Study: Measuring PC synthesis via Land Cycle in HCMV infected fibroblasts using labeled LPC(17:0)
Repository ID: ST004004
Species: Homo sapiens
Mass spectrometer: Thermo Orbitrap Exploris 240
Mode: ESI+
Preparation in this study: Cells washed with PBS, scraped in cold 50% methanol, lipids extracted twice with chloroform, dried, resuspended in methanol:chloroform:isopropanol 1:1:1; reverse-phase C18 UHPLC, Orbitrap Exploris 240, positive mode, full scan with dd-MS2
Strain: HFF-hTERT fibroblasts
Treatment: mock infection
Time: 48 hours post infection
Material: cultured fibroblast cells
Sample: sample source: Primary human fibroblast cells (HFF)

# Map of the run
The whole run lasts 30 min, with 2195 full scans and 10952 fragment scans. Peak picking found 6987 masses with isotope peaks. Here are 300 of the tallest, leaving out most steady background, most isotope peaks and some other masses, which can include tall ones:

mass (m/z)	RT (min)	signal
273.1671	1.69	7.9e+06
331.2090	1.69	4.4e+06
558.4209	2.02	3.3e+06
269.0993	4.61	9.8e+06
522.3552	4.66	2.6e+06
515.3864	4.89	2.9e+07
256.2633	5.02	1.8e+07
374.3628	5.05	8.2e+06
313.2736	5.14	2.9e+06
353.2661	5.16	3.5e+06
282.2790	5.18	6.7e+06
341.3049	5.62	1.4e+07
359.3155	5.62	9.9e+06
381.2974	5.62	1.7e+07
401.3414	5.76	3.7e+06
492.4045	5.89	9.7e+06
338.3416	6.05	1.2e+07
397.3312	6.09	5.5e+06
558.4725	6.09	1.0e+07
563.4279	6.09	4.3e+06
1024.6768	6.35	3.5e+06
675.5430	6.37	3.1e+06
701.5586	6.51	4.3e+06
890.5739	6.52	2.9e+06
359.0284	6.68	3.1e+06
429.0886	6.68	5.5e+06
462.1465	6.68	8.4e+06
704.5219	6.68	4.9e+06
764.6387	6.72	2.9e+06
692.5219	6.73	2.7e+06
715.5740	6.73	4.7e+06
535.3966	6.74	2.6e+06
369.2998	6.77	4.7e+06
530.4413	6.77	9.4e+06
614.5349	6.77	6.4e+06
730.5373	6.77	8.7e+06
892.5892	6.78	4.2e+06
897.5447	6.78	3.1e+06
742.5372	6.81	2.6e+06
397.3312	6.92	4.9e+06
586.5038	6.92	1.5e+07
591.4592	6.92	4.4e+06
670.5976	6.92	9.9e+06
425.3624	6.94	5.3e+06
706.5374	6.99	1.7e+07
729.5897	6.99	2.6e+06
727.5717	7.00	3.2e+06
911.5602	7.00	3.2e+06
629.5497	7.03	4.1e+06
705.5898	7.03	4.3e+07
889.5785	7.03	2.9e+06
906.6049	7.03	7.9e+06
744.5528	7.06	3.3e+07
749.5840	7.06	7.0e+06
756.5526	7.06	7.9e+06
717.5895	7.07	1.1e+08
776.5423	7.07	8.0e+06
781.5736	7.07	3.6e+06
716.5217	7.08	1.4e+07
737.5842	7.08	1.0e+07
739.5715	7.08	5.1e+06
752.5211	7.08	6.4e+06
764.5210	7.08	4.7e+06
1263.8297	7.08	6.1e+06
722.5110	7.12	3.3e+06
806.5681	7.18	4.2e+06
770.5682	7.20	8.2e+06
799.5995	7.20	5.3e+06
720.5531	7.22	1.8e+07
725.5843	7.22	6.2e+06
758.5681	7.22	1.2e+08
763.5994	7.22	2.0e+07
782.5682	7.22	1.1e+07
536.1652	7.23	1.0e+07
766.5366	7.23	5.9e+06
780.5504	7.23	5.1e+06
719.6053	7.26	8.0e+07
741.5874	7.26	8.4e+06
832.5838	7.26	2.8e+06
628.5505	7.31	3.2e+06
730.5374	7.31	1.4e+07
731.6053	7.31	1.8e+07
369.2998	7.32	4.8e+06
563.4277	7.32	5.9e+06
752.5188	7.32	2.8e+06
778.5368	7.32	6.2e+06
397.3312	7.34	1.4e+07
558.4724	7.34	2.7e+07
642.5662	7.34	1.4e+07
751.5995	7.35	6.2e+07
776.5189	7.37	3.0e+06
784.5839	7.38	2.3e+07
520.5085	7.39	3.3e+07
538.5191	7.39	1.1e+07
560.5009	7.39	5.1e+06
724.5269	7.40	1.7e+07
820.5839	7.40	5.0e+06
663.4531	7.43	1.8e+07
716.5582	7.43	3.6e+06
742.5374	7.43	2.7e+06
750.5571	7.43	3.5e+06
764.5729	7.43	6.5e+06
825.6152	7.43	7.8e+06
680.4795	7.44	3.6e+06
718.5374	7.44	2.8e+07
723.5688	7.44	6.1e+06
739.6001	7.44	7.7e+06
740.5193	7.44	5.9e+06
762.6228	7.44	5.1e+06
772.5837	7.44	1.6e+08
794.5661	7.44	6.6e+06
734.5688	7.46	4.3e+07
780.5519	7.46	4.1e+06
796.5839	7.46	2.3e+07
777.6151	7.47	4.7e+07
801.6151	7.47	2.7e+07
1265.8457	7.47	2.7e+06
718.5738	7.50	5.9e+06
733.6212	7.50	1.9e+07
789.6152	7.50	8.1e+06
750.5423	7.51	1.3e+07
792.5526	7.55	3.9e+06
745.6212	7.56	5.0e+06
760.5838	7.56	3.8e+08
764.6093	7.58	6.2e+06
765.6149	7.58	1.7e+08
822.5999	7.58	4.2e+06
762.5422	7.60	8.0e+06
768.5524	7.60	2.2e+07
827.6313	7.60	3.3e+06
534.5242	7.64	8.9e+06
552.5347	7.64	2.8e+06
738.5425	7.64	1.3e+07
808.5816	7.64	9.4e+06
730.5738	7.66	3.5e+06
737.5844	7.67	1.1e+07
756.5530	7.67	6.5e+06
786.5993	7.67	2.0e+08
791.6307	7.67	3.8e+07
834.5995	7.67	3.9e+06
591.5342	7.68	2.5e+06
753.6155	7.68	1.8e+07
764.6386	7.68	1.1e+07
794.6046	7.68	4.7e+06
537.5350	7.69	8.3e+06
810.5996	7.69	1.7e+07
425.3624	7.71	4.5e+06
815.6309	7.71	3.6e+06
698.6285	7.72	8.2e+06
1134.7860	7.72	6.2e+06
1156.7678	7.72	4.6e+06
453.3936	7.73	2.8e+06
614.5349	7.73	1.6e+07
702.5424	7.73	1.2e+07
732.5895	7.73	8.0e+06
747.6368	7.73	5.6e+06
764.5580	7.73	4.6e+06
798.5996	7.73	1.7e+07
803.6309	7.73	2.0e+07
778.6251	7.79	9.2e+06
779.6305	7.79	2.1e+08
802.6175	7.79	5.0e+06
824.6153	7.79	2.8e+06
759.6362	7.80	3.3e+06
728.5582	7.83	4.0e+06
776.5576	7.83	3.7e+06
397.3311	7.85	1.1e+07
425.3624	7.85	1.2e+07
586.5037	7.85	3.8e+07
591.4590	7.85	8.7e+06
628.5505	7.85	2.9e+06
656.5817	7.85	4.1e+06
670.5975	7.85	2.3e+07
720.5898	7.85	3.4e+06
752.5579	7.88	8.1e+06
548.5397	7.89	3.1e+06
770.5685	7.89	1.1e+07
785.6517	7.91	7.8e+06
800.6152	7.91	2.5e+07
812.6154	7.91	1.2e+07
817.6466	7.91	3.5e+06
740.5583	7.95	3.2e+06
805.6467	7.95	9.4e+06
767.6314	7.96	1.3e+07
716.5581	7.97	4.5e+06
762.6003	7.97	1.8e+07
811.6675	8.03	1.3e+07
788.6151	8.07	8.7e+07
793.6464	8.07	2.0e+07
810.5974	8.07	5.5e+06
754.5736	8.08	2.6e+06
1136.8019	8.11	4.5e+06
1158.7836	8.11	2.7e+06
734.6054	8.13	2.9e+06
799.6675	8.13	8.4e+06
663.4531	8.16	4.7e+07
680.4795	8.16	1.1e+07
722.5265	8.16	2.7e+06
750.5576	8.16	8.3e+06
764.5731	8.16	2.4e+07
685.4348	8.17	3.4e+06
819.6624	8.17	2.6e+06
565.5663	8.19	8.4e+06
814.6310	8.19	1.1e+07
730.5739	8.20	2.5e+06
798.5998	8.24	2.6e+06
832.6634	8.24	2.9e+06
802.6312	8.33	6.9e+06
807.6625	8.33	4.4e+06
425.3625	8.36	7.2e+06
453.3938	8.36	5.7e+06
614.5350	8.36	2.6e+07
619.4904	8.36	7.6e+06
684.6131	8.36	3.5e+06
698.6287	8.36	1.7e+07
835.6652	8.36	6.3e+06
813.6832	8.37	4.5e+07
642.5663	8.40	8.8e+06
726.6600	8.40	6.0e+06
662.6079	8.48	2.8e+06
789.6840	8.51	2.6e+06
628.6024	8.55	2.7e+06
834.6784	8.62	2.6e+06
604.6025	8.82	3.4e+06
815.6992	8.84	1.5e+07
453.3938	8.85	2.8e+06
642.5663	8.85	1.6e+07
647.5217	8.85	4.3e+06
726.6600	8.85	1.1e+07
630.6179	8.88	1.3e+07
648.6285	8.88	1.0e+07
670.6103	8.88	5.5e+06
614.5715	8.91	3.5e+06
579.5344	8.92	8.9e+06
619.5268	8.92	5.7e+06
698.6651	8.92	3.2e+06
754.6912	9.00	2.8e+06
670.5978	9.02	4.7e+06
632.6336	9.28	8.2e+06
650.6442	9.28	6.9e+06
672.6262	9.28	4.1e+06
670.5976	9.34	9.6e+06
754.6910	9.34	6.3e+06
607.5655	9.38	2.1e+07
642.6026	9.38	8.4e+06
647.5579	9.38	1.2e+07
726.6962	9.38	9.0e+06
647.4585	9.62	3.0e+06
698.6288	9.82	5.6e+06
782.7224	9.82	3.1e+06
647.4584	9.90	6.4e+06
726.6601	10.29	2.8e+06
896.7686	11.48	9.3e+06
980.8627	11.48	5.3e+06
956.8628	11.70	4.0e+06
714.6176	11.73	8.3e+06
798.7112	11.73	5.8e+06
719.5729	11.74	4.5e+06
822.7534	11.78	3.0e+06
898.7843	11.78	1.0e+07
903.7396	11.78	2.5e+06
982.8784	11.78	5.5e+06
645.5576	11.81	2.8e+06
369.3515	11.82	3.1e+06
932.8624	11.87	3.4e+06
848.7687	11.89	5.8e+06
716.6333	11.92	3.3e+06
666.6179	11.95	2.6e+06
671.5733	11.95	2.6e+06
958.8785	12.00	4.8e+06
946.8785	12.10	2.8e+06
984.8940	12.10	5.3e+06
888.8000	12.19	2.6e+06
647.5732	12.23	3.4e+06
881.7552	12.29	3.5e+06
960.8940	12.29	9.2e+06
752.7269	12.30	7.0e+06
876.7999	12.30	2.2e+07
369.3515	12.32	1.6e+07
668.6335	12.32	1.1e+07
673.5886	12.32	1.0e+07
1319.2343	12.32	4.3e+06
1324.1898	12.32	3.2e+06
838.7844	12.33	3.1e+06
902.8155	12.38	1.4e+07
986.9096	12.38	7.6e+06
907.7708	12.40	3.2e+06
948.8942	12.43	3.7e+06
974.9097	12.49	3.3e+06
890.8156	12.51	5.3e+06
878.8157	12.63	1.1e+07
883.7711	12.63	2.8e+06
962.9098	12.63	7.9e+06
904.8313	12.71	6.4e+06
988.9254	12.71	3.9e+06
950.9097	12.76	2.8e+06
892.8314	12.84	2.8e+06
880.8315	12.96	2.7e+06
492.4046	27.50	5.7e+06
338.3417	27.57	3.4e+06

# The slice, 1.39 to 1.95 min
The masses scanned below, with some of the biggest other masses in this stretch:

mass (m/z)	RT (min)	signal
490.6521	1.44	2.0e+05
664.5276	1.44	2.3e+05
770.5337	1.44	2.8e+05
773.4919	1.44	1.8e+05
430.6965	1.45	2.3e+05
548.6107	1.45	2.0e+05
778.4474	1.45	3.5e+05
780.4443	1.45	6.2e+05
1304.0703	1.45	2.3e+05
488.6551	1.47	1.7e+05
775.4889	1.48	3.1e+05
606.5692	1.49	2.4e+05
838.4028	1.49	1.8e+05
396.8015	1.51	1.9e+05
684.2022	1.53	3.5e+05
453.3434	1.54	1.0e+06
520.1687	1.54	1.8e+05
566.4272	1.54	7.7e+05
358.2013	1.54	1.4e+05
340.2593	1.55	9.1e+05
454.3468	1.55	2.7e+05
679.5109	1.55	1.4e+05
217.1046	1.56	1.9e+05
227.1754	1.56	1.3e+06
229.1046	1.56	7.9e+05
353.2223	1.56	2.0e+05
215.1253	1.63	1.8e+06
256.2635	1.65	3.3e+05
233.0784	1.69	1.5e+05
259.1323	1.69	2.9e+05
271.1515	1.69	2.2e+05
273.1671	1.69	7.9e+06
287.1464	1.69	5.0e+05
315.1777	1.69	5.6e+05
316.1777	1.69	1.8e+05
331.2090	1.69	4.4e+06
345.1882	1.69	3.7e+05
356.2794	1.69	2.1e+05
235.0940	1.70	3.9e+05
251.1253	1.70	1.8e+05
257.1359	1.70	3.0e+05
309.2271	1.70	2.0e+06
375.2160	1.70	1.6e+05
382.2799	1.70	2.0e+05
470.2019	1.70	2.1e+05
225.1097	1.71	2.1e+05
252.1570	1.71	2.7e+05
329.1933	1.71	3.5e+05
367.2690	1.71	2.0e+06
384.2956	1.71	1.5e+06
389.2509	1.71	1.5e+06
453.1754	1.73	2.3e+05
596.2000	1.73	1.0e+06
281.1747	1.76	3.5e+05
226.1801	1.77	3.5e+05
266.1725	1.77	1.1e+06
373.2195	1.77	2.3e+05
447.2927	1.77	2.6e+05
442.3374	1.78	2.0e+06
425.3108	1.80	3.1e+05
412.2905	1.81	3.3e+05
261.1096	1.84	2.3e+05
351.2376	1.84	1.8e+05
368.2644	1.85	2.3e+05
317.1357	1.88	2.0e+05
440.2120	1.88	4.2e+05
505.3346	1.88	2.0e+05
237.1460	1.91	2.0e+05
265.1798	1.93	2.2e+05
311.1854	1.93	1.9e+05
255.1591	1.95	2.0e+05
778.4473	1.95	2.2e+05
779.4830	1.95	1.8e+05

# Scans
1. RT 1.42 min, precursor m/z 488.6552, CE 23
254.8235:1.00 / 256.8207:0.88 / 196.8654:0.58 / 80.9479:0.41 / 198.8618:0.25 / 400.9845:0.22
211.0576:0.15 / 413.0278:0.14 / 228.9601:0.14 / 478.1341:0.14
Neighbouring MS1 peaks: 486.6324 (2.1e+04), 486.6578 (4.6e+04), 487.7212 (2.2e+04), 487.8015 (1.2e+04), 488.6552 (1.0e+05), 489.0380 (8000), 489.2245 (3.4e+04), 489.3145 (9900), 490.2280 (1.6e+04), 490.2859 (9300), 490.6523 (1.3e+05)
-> Likely inorganic or metal-containing ion.

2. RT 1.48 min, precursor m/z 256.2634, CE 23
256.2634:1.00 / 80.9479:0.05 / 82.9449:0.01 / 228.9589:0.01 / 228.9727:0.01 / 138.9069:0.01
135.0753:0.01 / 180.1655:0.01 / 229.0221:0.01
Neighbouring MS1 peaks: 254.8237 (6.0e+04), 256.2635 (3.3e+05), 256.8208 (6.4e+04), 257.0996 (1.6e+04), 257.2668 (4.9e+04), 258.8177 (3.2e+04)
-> The ion is C16H34NO+. Possibly formed in the source.

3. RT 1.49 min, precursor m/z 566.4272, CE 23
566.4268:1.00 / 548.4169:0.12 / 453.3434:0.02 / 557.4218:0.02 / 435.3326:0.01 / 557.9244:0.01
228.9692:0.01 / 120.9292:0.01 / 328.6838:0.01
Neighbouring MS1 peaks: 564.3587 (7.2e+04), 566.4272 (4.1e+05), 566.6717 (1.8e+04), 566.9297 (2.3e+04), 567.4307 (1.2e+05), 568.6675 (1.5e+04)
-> Ion C30H56N5O5+, likely [M+H]+ of C30H55N5O5; structure open.
Candidates for C30H55N5O5 [M+H]+, with the chance of each:
- O=C1CCCCCNC(=O)CCCCCNC(=O)CCCCCNC(=O)CCCCCNC(=O)CCCCCN1 0.13
- Cyclo-(L-Ile-Leu-Leu-Leu-Leu), CCC(C)C1NC(=O)C(CC(C)C)NC(=O)C(CC(C)C)NC(=O)C(CC(C)C)NC(=O)C(CC(C)C)NC1=O 0.13
- CC(C)CC1NC(=O)C(CC(C)C)NC(=O)C(CC(C)C)NC(=O)C(CC(C)C)NC(=O)C(CC(C)C)NC1=O 0.11
- Viscumamide, CCC(C)C1NC(=O)C(CC(C)C)NC(=O)C(C(C)CC)NC(=O)C(CC(C)C)NC(=O)C(CC(C)C)NC1=O 0.08
- none of these 0.55
Peak formulas, by exact mass:
- 435.3326 C24H43N4O3+ (loss of C6H13NO2)
- 453.3434 C24H45N4O4+ (loss of C6H11NO)
- 548.4169 C30H54N5O4+ (loss of H2O)
- 566.4268 precursor

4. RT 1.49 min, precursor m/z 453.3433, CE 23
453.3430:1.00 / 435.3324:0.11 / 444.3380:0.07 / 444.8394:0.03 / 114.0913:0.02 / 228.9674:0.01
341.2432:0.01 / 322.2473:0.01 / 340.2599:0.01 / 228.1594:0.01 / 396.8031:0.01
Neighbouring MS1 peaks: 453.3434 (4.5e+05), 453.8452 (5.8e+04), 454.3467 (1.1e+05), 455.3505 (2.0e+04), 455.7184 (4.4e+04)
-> Comes out with scan 3, whose fragments include this mass, so it may be a piece broken off in the ion source. From this scan alone: [M+H]+ of C24H44N4O4; best candidate, uncertain: O=C1CCCCCNC(=O)CCCCCNC(=O)CCCCCNC(=O)CCCCCN1.
Candidates for C24H44N4O4 [M+H]+, with the chance of each:
- O=C1CCCCCNC(=O)CCCCCNC(=O)CCCCCNC(=O)CCCCCN1 0.57
- none of these 0.43
Peak formulas, by exact mass:
- 114.0913 C6H12NO+
- 228.1594 C12H22NO3+
- 340.2599 C18H34N3O3+ (loss of C6H11NO)
- 341.2432 C18H33N2O4+ (loss of C6H12N2)
- 435.3324 C24H43N4O3+ (loss of H2O)
- 453.3430 precursor

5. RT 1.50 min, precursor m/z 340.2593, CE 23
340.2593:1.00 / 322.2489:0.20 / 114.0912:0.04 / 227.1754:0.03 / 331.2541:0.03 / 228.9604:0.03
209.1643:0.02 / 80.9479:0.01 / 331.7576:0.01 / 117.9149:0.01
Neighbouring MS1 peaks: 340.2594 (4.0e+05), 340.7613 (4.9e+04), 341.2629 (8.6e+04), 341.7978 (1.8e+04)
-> Likely O=C1CCCCCNC(=O)CCCCCNC(=O)CCCCCN1 (C18H33N3O3, [M+H]+).
Candidates for C18H33N3O3 [M+H]+, with the chance of each:
- O=C1CCCCCNC(=O)CCCCCNC(=O)CCCCCN1 0.72
- none of these 0.28
Peak formulas, by exact mass:
- 114.0912 C6H12NO+
- 209.1643 C12H21N2O+ (loss of C6H13NO2)
- 227.1754 C12H23N2O2+ (loss of C6H11NO)
- 322.2489 C18H32N3O2+ (loss of H2O)
- 340.2593 precursor

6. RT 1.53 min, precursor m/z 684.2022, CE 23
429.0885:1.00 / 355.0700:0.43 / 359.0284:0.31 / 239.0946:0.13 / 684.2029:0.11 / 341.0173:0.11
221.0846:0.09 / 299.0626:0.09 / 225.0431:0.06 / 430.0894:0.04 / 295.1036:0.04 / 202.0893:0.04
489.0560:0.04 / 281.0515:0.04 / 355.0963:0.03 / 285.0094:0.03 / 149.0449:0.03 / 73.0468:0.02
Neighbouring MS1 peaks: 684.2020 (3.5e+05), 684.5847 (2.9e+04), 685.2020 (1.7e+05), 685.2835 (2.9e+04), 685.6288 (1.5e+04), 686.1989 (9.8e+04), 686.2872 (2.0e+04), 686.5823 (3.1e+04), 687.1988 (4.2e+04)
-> Likely siloxane background ion.

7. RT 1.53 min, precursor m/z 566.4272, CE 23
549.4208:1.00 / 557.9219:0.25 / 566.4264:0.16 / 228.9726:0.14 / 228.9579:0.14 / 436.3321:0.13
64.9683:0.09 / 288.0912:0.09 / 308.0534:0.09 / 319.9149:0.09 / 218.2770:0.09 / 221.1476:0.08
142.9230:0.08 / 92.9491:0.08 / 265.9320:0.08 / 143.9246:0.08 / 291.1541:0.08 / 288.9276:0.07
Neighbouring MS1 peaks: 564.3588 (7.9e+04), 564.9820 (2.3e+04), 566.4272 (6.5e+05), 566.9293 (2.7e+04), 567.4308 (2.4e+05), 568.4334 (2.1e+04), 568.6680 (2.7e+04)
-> The ion is C30H56N5O5+. A better scan would help confirm this.

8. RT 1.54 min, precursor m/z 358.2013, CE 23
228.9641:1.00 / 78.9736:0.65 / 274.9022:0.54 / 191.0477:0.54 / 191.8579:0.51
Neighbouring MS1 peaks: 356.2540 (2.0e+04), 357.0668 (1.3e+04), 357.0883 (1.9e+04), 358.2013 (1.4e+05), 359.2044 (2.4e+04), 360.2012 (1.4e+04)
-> Tentative composition C21H28NO4+. A better scan would help confirm this. Some main peaks are unassigned, so the spectrum may be mixed.

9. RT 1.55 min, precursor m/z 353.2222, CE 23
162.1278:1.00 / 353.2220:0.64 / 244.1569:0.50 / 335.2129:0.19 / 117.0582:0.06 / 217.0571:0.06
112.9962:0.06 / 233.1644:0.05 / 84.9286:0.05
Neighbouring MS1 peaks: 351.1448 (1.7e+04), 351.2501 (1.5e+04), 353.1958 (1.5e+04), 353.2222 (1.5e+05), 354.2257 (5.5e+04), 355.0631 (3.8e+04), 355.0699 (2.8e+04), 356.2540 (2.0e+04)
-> The ion is C22H29N2O2+. Class: Oxazinanes.
Peak formulas, by exact mass:
- 162.1278 C11H16N+ (loss of C11H13NO2)
- 233.1644 C14H21N2O+ (loss of C8H8O)
- 244.1569 C15H20N2O+•
- 353.2220 precursor

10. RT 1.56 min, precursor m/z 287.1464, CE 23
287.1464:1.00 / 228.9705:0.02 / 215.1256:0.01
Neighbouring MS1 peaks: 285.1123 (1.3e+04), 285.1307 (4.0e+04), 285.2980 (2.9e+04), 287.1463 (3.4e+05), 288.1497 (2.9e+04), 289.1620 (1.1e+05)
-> Tentative composition C12H24NaO6+. A better scan would help confirm this.

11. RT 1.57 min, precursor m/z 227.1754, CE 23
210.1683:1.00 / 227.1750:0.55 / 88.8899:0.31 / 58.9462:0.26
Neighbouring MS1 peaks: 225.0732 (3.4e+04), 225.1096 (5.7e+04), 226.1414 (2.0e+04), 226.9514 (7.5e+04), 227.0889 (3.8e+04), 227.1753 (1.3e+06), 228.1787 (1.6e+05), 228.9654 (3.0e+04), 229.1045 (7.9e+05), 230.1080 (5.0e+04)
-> Comes out with scan 5, whose fragments include this mass, so it may be a piece formed before the scan. Going by this scan only: The ion is C12H23N2O2+. A better scan would help confirm this. Some main peaks are unassigned, so the spectrum may be mixed.

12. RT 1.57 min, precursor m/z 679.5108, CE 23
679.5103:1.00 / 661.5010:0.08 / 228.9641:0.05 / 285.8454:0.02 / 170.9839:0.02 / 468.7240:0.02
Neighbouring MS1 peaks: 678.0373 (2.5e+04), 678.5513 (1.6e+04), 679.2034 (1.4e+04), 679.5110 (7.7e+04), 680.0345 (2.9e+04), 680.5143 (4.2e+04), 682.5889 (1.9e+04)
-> Tentative composition C36H67N6O6+. Another ion of the same compound would help confirm this.

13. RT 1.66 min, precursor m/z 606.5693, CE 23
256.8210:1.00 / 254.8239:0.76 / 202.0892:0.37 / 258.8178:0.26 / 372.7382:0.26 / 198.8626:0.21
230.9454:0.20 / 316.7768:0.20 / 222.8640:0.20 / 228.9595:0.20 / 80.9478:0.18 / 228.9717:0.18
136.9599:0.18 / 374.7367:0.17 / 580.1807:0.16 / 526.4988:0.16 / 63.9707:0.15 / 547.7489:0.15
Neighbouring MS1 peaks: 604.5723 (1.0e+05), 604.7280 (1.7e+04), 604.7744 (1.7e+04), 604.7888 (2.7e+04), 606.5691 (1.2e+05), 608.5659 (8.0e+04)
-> Likely inorganic or metal-containing ion.

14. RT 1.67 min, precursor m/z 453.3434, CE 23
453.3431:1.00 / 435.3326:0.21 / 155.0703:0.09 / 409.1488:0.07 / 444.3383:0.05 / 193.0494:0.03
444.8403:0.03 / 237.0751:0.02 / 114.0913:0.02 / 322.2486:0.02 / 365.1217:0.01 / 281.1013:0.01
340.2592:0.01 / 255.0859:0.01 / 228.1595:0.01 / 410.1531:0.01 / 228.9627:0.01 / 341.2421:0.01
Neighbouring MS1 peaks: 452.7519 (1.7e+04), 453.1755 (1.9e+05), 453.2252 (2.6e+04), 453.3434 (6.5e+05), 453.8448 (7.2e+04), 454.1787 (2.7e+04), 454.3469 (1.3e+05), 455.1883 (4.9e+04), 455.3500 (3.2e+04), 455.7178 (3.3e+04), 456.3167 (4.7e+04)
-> Elutes with scan 3, which has this ion among its fragments, so it may be a piece broken off in the ion source. Going by this scan only: Precursor loses H2O to 435.3326.

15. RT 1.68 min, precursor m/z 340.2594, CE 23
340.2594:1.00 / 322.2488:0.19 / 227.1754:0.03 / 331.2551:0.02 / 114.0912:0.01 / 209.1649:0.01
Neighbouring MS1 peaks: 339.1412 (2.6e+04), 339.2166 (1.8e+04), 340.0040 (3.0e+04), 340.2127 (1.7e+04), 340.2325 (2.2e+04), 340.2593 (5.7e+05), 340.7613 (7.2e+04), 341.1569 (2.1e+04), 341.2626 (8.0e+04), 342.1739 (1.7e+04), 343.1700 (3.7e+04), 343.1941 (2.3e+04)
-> Ion C18H34N3O3+, likely [M+H]+ of C18H33N3O3; structure open.
Candidates for C18H33N3O3 [M+H]+, with the chance of each:
- O=C1CCCCCNC(=O)CCCCCNC(=O)CCCCCN1 0.22
- 1-[4,6-bis(1-hydroxypentyl)-1,3,5-triazin-2-yl]pentan-1-ol, CCCCC(O)c1nc(C(O)CCCC)nc(C(O)CCCC)n1 0.03
- none of these 0.75
Peak formulas, by exact mass:
- 114.0912 C6H12NO+
- 209.1649 C12H21N2O+ (loss of C6H13NO2)
- 227.1754 C12H23N2O2+ (loss of C6H11NO)
- 322.2488 C18H32N3O2+ (loss of H2O)
- 340.2594 precursor

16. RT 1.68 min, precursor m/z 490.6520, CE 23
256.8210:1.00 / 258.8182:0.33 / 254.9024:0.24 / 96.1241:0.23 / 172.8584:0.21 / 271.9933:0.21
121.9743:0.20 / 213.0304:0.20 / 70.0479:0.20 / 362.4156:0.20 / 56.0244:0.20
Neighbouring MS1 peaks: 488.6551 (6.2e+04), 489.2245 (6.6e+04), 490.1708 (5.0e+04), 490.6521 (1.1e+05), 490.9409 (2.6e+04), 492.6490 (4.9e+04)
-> Likely inorganic or metal-containing ion. A better scan would help confirm this.

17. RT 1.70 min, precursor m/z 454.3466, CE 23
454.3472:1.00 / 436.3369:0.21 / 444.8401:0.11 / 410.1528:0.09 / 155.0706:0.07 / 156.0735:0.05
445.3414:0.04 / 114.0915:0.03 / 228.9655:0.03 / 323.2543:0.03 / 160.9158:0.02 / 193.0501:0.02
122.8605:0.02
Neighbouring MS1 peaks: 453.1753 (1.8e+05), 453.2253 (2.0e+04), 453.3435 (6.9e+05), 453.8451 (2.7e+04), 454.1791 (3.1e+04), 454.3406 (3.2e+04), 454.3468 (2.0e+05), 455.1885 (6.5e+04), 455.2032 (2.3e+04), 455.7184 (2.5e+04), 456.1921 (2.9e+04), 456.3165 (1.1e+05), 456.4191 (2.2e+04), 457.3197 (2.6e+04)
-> Precursor loses H2O to 436.3369.

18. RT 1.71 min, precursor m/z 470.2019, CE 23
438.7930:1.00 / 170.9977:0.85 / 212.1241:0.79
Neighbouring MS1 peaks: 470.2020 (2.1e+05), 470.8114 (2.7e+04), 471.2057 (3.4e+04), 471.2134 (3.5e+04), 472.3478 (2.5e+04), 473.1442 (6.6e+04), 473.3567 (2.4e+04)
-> Tentative composition C22H32NO10+. Another ion of the same compound would help confirm this. Some main peaks are unassigned, so the spectrum may be mixed.

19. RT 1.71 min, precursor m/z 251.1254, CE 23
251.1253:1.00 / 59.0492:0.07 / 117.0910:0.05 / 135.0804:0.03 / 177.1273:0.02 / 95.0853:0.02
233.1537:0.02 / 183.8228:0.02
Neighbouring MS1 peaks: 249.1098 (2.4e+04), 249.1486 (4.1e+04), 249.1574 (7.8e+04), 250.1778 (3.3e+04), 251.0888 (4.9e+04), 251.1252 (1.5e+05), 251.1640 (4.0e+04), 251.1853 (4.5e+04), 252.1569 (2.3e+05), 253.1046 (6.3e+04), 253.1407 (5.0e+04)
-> Tentative composition C12H20NaO4+. The call may need more than this one scan.
Peak formulas, by exact mass:
- 59.0492 C3H7O+ (loss of C9H13NaO3)
- 95.0853 C7H11+ (loss of C5H9NaO4)
- 117.0910 C6H13O2+ (loss of C6H7NaO2)
- 135.0804 C9H11O+
- 177.1273 C12H17O+
- 251.1253 precursor

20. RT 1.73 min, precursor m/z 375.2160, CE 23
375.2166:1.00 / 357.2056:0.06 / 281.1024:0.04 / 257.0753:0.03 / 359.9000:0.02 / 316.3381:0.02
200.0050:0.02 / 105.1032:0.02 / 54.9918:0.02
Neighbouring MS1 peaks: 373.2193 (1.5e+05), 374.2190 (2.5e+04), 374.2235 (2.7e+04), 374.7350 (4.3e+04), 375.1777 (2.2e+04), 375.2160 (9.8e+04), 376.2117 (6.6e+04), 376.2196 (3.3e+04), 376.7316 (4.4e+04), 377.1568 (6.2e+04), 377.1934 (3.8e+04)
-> Tentative composition C22H31O5+.

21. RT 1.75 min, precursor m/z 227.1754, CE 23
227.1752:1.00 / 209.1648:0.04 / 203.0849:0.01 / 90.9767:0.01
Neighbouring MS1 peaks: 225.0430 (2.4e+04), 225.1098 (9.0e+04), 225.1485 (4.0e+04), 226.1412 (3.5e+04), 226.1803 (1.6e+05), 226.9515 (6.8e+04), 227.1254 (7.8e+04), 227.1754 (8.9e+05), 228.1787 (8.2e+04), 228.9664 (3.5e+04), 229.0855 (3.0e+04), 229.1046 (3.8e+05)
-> This mass peaks at the same time as that of scan 5, which has this ion among its fragments, so it may be a piece broken off in the ion source. From this scan alone: The ion is C12H23N2O2+.
Peak formulas, by exact mass:
- 209.1648 C12H21N2O+ (loss of H2O)
- 227.1752 precursor

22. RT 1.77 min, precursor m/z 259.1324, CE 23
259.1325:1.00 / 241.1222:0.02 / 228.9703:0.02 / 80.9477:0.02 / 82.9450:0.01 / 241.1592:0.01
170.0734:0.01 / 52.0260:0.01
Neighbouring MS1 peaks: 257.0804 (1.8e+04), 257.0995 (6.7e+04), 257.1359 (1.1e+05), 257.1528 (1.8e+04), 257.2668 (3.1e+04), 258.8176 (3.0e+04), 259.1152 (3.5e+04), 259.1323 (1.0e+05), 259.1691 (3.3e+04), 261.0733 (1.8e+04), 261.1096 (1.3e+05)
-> Tentative composition C16H19O3+.

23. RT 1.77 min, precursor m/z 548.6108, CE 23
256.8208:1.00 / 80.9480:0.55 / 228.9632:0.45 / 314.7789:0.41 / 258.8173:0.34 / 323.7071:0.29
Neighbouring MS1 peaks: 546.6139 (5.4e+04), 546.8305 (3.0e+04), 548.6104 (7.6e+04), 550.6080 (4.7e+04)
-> Likely inorganic or metal-containing ion.

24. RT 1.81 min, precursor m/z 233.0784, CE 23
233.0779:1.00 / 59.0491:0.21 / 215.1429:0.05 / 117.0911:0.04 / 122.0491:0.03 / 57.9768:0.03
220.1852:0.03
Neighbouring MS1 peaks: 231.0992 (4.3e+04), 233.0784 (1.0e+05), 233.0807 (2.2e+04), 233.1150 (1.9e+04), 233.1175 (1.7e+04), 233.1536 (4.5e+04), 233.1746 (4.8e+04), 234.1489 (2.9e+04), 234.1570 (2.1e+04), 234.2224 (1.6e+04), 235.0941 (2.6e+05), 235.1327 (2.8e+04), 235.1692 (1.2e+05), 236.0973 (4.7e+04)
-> Unassigned. The spectrum may be mixed.

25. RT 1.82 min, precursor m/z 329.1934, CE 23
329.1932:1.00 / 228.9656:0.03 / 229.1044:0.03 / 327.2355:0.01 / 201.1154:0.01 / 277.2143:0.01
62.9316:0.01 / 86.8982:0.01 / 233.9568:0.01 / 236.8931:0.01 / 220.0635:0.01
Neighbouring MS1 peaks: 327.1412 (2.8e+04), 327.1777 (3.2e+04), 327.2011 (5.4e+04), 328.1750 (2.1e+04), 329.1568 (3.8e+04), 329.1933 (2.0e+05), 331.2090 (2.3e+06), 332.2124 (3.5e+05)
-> Tentative composition C15H30NaO6+. A better scan would help confirm this.

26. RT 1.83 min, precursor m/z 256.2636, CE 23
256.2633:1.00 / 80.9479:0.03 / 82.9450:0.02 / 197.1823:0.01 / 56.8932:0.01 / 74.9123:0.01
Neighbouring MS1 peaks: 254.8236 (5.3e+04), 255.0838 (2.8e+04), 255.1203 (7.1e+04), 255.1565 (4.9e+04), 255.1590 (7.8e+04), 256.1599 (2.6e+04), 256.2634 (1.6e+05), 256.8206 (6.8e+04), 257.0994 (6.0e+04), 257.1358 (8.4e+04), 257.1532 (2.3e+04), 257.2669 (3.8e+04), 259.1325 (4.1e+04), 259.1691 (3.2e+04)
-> Tentative composition C16H34NO+. Possibly formed in the source.

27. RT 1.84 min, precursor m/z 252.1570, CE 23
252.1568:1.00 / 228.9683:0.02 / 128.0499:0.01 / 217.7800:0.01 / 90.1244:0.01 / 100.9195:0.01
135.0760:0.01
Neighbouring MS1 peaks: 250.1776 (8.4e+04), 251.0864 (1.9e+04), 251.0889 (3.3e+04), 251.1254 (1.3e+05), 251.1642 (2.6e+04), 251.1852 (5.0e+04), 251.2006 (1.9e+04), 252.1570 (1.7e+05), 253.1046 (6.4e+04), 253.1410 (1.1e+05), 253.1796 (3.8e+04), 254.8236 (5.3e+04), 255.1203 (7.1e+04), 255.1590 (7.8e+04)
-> The ion is C12H23NNaO3+. A better scan would help confirm this.

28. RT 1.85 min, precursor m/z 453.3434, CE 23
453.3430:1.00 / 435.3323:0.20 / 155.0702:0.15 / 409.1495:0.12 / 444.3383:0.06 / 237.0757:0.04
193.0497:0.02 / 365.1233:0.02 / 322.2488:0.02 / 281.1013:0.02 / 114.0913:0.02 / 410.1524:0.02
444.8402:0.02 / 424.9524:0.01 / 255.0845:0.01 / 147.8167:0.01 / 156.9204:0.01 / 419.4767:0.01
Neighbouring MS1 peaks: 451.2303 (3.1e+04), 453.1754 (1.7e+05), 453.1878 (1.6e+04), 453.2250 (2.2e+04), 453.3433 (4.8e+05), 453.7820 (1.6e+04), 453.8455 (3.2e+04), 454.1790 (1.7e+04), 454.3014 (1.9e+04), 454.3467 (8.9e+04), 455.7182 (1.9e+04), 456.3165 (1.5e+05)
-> This mass peaks at the same time as that of scan 3, which has this ion among its fragments, so it may be a piece broken off in the ion source. Going by this scan only: Precursor loses H2O to 435.3323.

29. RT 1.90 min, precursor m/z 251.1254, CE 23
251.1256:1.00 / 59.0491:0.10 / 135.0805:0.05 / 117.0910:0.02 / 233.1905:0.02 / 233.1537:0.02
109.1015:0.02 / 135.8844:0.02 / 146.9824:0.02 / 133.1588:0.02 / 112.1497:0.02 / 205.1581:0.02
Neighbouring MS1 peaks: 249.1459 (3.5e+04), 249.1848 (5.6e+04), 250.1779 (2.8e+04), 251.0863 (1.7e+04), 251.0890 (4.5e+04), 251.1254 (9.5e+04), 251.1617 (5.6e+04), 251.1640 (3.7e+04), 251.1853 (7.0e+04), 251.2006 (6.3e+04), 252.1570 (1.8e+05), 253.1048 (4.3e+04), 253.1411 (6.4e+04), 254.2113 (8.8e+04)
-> Formula candidates: C12H20NaO4+, score 0.14. The spectrum may be mixed.

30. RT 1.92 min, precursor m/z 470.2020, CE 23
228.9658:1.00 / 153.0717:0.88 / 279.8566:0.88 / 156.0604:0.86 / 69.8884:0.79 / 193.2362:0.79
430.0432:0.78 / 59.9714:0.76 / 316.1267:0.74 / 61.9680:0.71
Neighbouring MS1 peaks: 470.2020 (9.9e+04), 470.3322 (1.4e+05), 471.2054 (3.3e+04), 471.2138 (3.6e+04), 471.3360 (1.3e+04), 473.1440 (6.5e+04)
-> Tentative composition C22H32NO10+. Another ion of the same compound would help confirm this. Some main peaks are unassigned, so the spectrum may be mixed. The spectrum may be mixed.

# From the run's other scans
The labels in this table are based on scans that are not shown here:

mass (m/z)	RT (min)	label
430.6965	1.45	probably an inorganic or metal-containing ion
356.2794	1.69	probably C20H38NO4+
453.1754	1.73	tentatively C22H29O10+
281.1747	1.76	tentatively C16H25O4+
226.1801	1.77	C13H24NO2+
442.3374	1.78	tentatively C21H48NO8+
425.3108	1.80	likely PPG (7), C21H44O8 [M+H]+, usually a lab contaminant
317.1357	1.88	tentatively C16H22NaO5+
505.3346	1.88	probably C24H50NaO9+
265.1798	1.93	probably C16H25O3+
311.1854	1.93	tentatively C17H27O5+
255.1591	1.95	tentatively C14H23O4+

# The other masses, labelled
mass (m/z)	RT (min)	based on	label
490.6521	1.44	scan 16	probably an inorganic or metal-containing ion
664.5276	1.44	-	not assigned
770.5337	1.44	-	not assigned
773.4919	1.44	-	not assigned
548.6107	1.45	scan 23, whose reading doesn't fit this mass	not assigned
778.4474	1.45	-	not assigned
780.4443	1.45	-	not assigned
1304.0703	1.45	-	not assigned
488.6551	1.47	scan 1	probably an inorganic or metal-containing ion
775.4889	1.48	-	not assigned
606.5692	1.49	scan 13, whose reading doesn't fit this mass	not assigned
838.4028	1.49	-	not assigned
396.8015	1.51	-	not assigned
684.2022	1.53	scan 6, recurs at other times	probably a siloxane background ion (perhaps background, or a peak's tail)
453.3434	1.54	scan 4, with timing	tentatively O=C1CCCCCNC(=O)CCCCCNC(=O)CCCCCNC(=O)CCCCCN1, C24H44N4O4 [M+H]+, usually a lab contaminant, though it may just be an in-source fragment of the molecule that gives 566.4272 (C30H55N5O5)
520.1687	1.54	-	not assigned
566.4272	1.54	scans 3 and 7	probably C30H55N5O5 [M+H]+
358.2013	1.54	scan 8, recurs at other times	tentatively C21H28NO4+ (the spectrum may be mixed) (perhaps background, or a peak's tail)
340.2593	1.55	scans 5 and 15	likely O=C1CCCCCNC(=O)CCCCCNC(=O)CCCCCN1, C18H33N3O3 [M+H]+, usually a lab contaminant
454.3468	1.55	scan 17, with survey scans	probably an isotope peak of 453.3434
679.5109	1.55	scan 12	tentatively C36H67N6O6+
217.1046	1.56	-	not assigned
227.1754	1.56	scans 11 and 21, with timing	C12H23N2O2+, probably an in-source fragment of the molecule that gives 340.2593 (likely O=C1CCCCCNC(=O)CCCCCNC(=O)CCCCCN1), usually a lab contaminant
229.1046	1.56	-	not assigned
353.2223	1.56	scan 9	C22H29N2O2+
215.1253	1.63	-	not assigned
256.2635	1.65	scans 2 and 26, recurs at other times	probably C16H34NO+ (perhaps background, or a peak's tail)
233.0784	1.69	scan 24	not assigned
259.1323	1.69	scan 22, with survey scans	probably an isotope peak of 257.1359, and not the ion that its scan alone suggests
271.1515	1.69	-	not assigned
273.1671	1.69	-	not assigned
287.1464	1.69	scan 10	tentatively C12H24NaO6+
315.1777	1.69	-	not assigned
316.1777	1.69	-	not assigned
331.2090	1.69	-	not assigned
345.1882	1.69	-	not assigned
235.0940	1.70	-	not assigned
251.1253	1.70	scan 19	tentatively C12H20NaO4+
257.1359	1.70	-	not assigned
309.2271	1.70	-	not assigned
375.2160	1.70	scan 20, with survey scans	probably an isotope peak of 373.2195, and not the ion that its scan alone suggests
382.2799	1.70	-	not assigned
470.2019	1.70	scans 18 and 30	tentatively C22H32NO10+ (the spectrum may be mixed)
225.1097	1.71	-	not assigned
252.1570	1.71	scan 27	probably C12H23NNaO3+
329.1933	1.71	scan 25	tentatively C15H30NaO6+
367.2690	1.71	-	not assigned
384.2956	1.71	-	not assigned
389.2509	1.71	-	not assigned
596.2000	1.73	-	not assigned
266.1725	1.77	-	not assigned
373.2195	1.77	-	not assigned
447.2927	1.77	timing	probably [M+Na]+ of the molecule that gives 425.3108 (likely PPG (7)), usually a lab contaminant
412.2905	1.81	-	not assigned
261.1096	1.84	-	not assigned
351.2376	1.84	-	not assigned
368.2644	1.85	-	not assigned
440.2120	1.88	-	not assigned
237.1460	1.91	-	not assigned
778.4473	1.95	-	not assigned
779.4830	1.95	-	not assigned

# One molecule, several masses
- At 1.55 min, 2 masses probably come from one molecule, likely O=C1CCCCCNC(=O)CCCCCNC(=O)CCCCCN1 (C18H33N3O3), usually a lab contaminant: 340.2593 [M+H]+ and 227.1754 fragment.
- At 1.80 min, 2 masses probably come from one molecule, likely PPG (7) (C21H44O8), usually a lab contaminant: 425.3108 [M+H]+ and 447.2927 [M+Na]+.